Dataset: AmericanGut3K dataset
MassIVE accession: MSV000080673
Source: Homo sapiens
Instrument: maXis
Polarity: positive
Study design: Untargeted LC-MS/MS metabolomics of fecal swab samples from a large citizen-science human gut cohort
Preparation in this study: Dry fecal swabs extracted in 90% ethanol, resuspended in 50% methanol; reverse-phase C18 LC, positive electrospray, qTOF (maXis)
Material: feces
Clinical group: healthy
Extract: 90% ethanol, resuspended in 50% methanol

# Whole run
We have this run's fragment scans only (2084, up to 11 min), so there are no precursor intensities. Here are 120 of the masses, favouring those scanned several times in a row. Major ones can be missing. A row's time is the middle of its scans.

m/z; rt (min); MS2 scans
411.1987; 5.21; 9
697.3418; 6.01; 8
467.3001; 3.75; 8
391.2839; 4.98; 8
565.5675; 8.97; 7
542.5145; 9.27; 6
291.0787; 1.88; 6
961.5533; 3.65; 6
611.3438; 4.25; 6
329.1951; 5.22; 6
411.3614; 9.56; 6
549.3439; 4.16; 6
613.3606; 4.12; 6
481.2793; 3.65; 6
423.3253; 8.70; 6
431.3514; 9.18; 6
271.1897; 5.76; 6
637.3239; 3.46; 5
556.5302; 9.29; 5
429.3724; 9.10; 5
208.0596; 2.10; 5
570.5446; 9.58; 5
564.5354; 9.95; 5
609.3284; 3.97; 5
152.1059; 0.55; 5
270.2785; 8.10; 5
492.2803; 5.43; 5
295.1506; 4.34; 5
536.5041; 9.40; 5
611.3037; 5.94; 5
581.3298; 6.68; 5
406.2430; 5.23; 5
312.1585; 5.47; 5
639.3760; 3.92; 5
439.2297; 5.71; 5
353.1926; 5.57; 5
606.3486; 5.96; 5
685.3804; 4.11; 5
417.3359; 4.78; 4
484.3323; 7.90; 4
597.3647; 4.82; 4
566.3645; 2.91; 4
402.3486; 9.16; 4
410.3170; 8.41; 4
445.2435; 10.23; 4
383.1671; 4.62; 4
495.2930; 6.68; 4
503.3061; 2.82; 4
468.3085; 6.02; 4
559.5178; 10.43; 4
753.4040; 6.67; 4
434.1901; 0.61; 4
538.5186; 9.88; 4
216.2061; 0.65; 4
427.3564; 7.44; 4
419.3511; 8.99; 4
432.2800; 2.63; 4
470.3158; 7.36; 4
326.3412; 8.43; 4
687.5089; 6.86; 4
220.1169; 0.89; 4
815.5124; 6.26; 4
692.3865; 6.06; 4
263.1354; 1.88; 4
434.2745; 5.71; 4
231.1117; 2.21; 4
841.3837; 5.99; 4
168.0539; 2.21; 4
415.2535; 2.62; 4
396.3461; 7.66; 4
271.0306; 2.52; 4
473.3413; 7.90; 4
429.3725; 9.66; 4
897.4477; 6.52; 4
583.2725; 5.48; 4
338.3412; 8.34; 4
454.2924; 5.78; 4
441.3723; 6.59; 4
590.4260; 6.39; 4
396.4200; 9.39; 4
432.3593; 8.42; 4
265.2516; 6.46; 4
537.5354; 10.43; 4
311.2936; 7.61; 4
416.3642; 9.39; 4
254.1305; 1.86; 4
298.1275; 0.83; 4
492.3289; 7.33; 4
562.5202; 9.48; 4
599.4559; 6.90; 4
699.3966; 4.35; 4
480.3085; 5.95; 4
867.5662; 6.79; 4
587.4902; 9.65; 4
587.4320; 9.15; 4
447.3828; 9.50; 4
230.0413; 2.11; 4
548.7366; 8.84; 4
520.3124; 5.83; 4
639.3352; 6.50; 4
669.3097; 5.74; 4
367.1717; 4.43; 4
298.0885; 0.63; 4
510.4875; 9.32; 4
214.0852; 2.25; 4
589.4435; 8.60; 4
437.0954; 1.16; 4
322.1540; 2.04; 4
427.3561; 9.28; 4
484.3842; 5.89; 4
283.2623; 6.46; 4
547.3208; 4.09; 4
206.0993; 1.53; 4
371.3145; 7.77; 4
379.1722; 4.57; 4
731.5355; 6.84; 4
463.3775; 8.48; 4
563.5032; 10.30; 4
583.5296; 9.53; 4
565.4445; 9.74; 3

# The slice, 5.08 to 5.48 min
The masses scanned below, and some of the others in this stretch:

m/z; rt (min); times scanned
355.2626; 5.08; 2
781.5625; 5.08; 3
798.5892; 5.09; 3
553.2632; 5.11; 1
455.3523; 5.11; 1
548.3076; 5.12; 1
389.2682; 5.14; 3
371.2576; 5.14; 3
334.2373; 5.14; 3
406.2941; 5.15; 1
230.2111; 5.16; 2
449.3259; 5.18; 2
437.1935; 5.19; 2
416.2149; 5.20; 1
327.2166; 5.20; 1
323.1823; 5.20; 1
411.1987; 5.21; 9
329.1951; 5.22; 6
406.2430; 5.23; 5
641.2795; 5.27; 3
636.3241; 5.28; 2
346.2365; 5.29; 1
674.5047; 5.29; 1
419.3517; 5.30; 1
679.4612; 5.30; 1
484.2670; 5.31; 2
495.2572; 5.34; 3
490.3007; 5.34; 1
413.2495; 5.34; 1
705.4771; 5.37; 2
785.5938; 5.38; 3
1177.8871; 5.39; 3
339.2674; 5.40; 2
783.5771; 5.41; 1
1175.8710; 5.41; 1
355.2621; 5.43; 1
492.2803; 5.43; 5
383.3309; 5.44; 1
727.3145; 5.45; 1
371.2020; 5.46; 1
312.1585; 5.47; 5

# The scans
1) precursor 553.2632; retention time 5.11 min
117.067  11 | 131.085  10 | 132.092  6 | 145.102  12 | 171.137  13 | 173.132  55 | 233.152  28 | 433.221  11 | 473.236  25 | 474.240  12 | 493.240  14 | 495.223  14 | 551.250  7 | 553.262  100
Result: C26H42NaO11+; most likely C26H42O11 as [M+Na]+. No structure assigned.
Annotated peaks:
  131.085 C10H11+
  132.092 C10H12+•
  171.137 C10H19O2+
  173.132 C13H17+
  233.152 C15H21O2+
  433.221 C24H33O7+
  553.262 C26H42NaO11+ (precursor)

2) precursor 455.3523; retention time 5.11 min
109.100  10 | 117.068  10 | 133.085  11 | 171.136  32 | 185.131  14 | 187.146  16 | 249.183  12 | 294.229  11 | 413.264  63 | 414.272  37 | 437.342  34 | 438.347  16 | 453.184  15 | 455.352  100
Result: Best ion formula, uncertain: C30H47O3+.

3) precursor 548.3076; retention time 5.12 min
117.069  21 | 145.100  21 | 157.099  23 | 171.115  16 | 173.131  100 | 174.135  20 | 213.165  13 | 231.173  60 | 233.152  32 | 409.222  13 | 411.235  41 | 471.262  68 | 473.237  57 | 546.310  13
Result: Appears at about the same time as scan 1, and the two masses fit one molecule, C26H42O11, as [M+Na]+ there and [M+NH4]+ here. So this ion is probably C26H46NO11+.
Annotated peaks:
  117.069 C9H9+
  145.100 C11H13+
  173.131 C13H17+
  231.173 C16H23O+
  233.152 C15H21O2+
  411.235 C22H35O7+
  473.237 C23H37O10+ (C3H9NO lost)

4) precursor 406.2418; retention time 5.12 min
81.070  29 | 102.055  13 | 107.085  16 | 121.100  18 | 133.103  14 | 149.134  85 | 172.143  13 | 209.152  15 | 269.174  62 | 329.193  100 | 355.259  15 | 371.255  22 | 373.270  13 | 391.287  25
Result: Best ion formula, uncertain: C19H36NO8+.
Annotated peaks:
  81.070 C6H9+
  107.085 C8H11+
  121.100 C9H13+
  209.152 C13H21O2+
  269.174 C15H25O4+
  329.193 C17H29O6+ (C2H7NO2 lost)
Possible structures for C19H32O8 [M+NH4]+ (probability):
  Rehmaionoside C, CC(=O)C=CC1(O)C(C)(C)CCCC1(C)OC1OC(CO)C(O)C(O)C1O: 0.10
  Dihydroroseoside, CC(C=CC1(O)C(C)CC(=O)CC1(C)C)OC1OC(CO)C(O)C(O)C1O: 0.03
  something else: 0.87

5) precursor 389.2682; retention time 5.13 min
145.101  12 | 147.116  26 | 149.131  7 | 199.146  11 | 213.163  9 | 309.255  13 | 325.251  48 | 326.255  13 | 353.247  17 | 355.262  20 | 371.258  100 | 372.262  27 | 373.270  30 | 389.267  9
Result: [M+H]+ of C24H36O4; a weak lead is 3,12-Diketocholanic acid, CC(CCC(=O)O)C1CCC2C3CCC4CC(=O)CCC4(C)C3CC(=O)C12C or something close to it.
Annotated peaks:
  145.101 C11H13+
  147.116 C11H15+
  149.131 C11H17+
  199.146 C15H19+
  213.163 C16H21+
  309.255 C23H33+ (CH4O4 lost)
  325.251 C23H33O+ (CH2O2 + H2O lost)
  353.247 C24H33O2+ (2 H2O lost)
  371.258 C24H35O3+ (H2O lost)
  389.267 C24H37O4+ (precursor)
Possible structures for C24H36O4 [M+H]+ (probability):
  3,12-Diketocholanic acid, CC(CCC(=O)O)C1CCC2C3CCC4CC(=O)CCC4(C)C3CC(=O)C12C: 0.32
  7,12-Dioxo-5beta-cholan-24-oic acid, CC(CCC(=O)O)C1CCC2C3C(=O)CC4CCCCC4(C)C3CC(=O)C12C: 0.05
  something else: 0.63

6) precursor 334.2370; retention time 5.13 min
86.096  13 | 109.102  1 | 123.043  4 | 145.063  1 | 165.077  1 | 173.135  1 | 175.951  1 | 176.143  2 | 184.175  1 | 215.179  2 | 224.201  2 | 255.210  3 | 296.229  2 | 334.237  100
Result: Ion formula C20H32NO3+; adduct and structure open.
Annotated peaks:
  86.096 C5H12N+
  123.043 C7H7O2+
  165.077 C9H11NO2+•
  176.143 C12H18N+
  215.179 C16H23+
  224.201 C14H26NO+
  255.210 C19H27+ (CH5NO3 lost)
  334.237 C20H32NO3+ (precursor)

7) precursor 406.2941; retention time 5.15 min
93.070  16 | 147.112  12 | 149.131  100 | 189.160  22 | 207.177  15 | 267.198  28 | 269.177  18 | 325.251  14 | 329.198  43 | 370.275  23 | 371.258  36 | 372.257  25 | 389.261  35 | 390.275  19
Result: Elutes with scan 5, and the two masses fit one molecule, C24H36O4, as [M+H]+ there and [M+NH4]+ here. The ion is then C24H40NO4+.
Annotated peaks:
  93.070 C7H9+
  149.131 C11H17+
  325.251 C23H33O+
  370.275 C24H36NO2+ (2 H2O lost)
  371.258 C24H35O3+ (H2O + NH3 lost)
  390.275 C24H38O4+•

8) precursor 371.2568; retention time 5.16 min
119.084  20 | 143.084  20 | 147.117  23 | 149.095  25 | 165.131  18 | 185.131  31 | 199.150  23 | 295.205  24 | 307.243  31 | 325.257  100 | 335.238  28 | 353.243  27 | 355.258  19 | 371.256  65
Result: Comes out with scan 5, and the two masses fit one molecule, C24H36O4, as [M+H]+ there and [M+H-H2O]+ here. The ion is then C24H35O3+.

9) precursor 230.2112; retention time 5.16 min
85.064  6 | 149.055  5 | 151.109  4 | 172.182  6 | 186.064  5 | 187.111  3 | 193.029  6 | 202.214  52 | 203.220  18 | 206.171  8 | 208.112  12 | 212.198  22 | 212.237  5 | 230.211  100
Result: Ion formula C13H28NO2+; adduct and structure open. This scan alone may not settle the call.

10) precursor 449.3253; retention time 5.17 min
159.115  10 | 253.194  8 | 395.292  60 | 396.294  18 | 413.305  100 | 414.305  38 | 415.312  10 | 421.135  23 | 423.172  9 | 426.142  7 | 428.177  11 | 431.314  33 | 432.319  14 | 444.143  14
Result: Ion formula C27H45O5+; adduct and structure open.
Annotated peaks:
  159.115 C12H15+
  395.292 C27H39O2+ (3 H2O lost)
  413.305 C27H41O3+ (2 H2O lost)
  431.314 C27H43O4+ (H2O lost)

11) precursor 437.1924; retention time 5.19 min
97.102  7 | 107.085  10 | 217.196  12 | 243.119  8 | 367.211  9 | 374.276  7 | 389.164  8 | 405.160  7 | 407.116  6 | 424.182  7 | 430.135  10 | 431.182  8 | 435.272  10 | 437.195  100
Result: Best ion formula, uncertain: C24H30NaO6+. This scan alone may not settle the call.

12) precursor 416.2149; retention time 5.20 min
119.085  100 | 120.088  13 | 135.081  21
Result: Low-mass fragments fit 135.081 C9H11O+, 119.085 C9H11+.

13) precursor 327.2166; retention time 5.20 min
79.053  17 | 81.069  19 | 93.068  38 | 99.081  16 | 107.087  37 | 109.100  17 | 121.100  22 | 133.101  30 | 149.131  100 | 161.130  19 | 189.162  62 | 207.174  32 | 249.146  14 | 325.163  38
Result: Best ion formula, uncertain: C18H31O5+. This scan alone may not settle the call.

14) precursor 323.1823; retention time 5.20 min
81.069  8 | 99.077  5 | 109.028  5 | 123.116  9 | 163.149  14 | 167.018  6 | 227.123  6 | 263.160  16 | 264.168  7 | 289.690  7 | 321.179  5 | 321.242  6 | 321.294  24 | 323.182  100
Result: Best ion formula, uncertain: C16H28NaO5+. This scan alone may not settle the call.

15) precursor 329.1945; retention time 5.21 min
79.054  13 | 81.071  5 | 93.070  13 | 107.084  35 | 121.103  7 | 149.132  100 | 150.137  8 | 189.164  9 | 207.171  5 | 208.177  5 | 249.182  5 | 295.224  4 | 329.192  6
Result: C17H29O6+; most likely C17H28O6 as [M+H]+. No structure assigned. Likely class: Carboxylic acids and derivatives.
Annotated peaks:
  79.054 C6H7+
  93.070 C7H9+
  107.084 C8H11+
  149.132 C11H17+
  189.164 C14H21+
  249.182 C16H25O2+ (CH4O4 lost)
  329.192 C17H29O6+ (precursor)

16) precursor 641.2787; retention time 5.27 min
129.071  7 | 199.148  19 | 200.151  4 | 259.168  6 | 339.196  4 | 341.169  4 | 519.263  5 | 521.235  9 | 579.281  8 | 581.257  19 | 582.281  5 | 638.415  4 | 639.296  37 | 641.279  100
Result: Neutral losses: C2H4O2 to 581.257.

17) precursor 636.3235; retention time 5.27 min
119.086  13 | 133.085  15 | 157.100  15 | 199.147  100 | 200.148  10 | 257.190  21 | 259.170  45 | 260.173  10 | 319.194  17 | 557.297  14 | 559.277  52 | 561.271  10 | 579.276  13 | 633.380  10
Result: Low-mass fragments fit 157.100 C12H13+, 119.086 C9H11+.

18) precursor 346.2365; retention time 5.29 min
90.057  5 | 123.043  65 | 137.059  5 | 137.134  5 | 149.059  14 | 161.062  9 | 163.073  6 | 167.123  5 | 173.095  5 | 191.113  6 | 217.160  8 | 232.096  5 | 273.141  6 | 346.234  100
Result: Ion formula C21H32NO3+; adduct and structure open.
Annotated peaks:
  123.043 C7H7O2+
  137.059 C8H9O2+
  149.059 C9H9O2+
  173.095 C12H13O+
  232.096 C13H14NO3+
  346.234 C21H32NO3+ (precursor)

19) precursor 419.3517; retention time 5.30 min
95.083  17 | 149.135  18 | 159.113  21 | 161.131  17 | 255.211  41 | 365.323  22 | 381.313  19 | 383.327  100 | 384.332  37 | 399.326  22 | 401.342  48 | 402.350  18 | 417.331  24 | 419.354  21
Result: Ion formula C27H47O3+; adduct and structure open. This scan alone may not settle the call. Much of the strong signal is not assigned to this ion.

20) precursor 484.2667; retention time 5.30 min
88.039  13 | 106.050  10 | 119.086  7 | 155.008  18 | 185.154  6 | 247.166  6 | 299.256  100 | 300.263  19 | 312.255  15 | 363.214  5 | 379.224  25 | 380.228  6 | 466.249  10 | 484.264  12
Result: Tentatively the lipid LPS 15:0 (C21H42NO9P, [M+H]+).
Annotated peaks:
  88.039 C3H6NO2+
  106.050 C3H8NO3+
  119.086 C9H11+
  299.256 C18H35O3+
  379.224 C18H36O6P+
  484.264 C21H43NO9P+ (precursor)

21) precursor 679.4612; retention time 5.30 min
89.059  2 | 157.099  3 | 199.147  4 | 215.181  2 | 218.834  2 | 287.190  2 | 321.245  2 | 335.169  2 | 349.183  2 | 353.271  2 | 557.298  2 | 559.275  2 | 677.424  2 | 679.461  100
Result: Best ion formula, uncertain: C33H68NaO12+. This ion alone may not settle the call.

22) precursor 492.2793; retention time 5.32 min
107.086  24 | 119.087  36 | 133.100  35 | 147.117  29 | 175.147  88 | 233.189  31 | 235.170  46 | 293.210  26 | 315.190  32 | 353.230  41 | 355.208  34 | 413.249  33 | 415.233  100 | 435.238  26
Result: C23H42NO10+; most likely C23H38O10 as [M+NH4]+. No structure assigned.
Annotated peaks:
  107.086 C8H11+
  133.100 C10H13+
  175.147 C13H19+
  233.189 C16H25O+
  293.210 C18H29O3+
  353.230 C20H33O5+
  355.208 C19H31O6+
  415.233 C21H35O8+ (C2H7NO2 lost)

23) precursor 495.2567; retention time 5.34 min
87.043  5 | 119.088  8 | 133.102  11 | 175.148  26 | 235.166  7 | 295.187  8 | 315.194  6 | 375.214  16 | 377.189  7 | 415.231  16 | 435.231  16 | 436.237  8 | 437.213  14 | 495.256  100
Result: Best ion formula, uncertain: C24H40NaO9+. This scan alone may not settle the call.
Annotated peaks:
  87.043 C4H7O2+
  175.148 C13H19+
  235.166 C13H24NaO2+
  295.187 C15H28NaO4+
  435.231 C22H36NaO7+ (C2H4O2 lost)
  495.256 C24H40NaO9+ (precursor)

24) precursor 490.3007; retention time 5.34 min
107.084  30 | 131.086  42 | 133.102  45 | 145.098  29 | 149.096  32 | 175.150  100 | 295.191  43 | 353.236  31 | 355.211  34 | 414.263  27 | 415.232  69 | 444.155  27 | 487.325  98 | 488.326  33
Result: Ion formula C24H44NO9+; adduct and structure open.

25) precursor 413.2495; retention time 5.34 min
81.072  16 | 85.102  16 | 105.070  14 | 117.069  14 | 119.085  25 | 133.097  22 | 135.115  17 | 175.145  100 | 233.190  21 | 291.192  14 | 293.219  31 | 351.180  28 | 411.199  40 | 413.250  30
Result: Best ion formula, uncertain: C22H37O7+. This scan alone may not settle the call. Much of the strong signal is not assigned to this ion.

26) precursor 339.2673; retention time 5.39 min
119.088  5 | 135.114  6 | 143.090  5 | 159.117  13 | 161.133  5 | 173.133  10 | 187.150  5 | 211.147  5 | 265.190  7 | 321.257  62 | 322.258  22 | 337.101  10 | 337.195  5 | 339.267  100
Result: Best ion formula, uncertain: C24H35O+.
Annotated peaks:
  173.133 C13H17+
  211.147 C16H19+
  321.257 C24H33+ (H2O lost)
  339.267 C24H35O+ (precursor)

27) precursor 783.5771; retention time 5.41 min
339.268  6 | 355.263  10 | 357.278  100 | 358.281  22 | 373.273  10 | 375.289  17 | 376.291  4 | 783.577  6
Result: [M+H]+ of C48H78O8; a weak lead is CC(CCC(=O)O)C1CCC2C3C(O)CC4CC(OC(=O)CCC(C)C5CCC6C7C(O)CC8CC(O)CCC8(C)C7CC(O)C56C)CCC4(C)C3CCC12C or something close to it.
Annotated peaks:
  339.268 C24H35O+
  355.263 C24H35O2+
  357.278 C24H37O2+
  373.273 C24H37O3+
  375.289 C24H39O3+
  783.577 C48H79O8+ (precursor)
Possible structures for C48H78O8 [M+H]+ (probability):
  CC(CCC(=O)O)C1CCC2C3C(O)CC4CC(OC(=O)CCC(C)C5CCC6C7C(O)CC8CC(O)CCC8(C)C7CC(O)C56C)CCC4(C)C3CCC12C: 0.38
  CC(CCC(=O)OC1CCC2(C)C(C1)CC(O)C1C2CC(O)C2(C)C(C(C)CCC(=O)O)CCC12)C1CCC2C3CCC4CC(O)CCC4(C)C3CC(O)C12C: 0.10
  CC(CCC(=O)OC1CCC2(C)C(C1)CC(O)C1C2CC(O)C2(C)C(C(C)CCC(=O)O)CCC12)C1CCC2C3C(O)CC4CC(O)CCC4(C)C3CCC12C: 0.07
  something else: 0.45

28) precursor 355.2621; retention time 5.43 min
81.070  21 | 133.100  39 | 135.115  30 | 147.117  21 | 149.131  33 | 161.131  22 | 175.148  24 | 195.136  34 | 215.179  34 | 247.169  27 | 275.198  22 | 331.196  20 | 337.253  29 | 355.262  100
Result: Ion formula C24H35O2+; adduct and structure open. This scan alone may not settle the call.
Annotated peaks:
  81.070 C6H9+
  133.100 C10H13+
  135.115 C10H15+
  147.117 C11H15+
  149.131 C11H17+
  161.131 C12H17+
  175.148 C13H19+
  195.136 C12H19O2+
  215.179 C16H23+
  247.169 C16H23O2+
  275.198 C18H27O2+ (C6H8 lost)
  337.253 C24H33O+ (H2O lost)
  355.262 C24H35O2+ (precursor)

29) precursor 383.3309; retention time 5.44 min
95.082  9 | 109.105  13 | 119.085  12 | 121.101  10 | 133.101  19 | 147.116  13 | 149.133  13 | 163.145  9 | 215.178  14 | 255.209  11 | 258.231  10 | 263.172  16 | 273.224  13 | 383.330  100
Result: Best ion formula, uncertain: C27H43O+.

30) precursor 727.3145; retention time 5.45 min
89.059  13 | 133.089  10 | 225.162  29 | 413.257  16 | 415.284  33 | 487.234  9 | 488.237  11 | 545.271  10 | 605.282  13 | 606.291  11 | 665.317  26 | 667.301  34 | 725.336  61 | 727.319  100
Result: Low-mass fragments fit 89.059 C4H9O2+. Possible markers: 89.059 (polyethylene glycol unit).

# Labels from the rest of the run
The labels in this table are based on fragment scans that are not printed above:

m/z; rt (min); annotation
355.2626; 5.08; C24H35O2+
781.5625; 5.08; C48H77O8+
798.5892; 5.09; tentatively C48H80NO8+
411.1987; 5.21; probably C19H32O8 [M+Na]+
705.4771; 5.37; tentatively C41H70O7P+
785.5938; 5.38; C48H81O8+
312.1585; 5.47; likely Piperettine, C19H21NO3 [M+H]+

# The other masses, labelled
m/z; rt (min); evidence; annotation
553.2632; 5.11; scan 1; probably C26H42O11 [M+Na]+
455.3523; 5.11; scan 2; tentatively C30H47O3+
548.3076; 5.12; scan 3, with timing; probably [M+NH4]+ of the molecule that gives 553.2632 (C26H42O11)
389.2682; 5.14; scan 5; tentatively 3,12-Diketocholanic acid or an isomer, C24H36O4 [M+H]+
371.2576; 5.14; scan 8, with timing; probably [M+H-H2O]+ of the molecule that gives 389.2682 (tentatively 3,12-Diketocholanic acid or an isomer)
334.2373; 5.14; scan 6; C20H32NO3+
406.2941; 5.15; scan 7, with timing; probably [M+NH4]+ of the molecule that gives 389.2682 (tentatively 3,12-Diketocholanic acid or an isomer)
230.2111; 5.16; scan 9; probably C13H28NO2+
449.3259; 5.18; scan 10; C27H45O5+
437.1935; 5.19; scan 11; tentatively C24H30NaO6+
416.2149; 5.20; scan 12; unlabelled
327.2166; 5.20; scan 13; tentatively C18H31O5+
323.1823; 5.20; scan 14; tentatively C16H28NaO5+
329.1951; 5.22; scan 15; probably C17H28O6 [M+H]+
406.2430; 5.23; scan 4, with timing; probably [M+NH4]+ of the molecule that gives 411.1987 (C19H32O8)
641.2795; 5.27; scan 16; unlabelled
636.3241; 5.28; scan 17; unlabelled
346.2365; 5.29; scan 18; C21H32NO3+
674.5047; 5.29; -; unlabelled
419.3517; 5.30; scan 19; probably C27H47O3+ (the spectrum may be mixed)
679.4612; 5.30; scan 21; tentatively C33H68NaO12+
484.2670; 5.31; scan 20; tentatively LPS 15:0, C21H42NO9P [M+H]+
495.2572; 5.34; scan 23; tentatively C24H40NaO9+
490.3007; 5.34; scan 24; probably C24H44NO9+
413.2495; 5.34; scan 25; tentatively C22H37O7+ (the spectrum may be mixed)
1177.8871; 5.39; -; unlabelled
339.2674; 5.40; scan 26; tentatively C24H35O+
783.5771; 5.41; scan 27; tentatively CC(CCC(=O)O)C1CCC2C3C(O)CC4CC(OC(=O)CCC(C)C5CCC6C7C(O)CC8CC(O)CCC8(C)C7CC(O)C56C)CCC4(C)C3CCC12C or an isomer, C48H78O8 [M+H]+
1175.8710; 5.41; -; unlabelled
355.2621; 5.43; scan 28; probably C24H35O2+
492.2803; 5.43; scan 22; probably C23H38O10 [M+NH4]+
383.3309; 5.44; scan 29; tentatively C27H43O+
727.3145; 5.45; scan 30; unlabelled
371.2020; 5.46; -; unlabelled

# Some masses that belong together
- At 5.11 min, 2 masses probably come from one molecule, C26H42O11: 553.2632 [M+Na]+ and 548.3076 [M+NH4]+.
- At 5.14 min, 3 masses probably come from one molecule, tentatively 3,12-Diketocholanic acid or an isomer (C24H36O4): 389.2682 [M+H]+, 406.2941 [M+NH4]+ and 371.2576 [M+H-H2O]+.
- At 5.21 min, 2 masses probably come from one molecule, C19H32O8: 411.1987 [M+Na]+ and 406.2430 [M+NH4]+.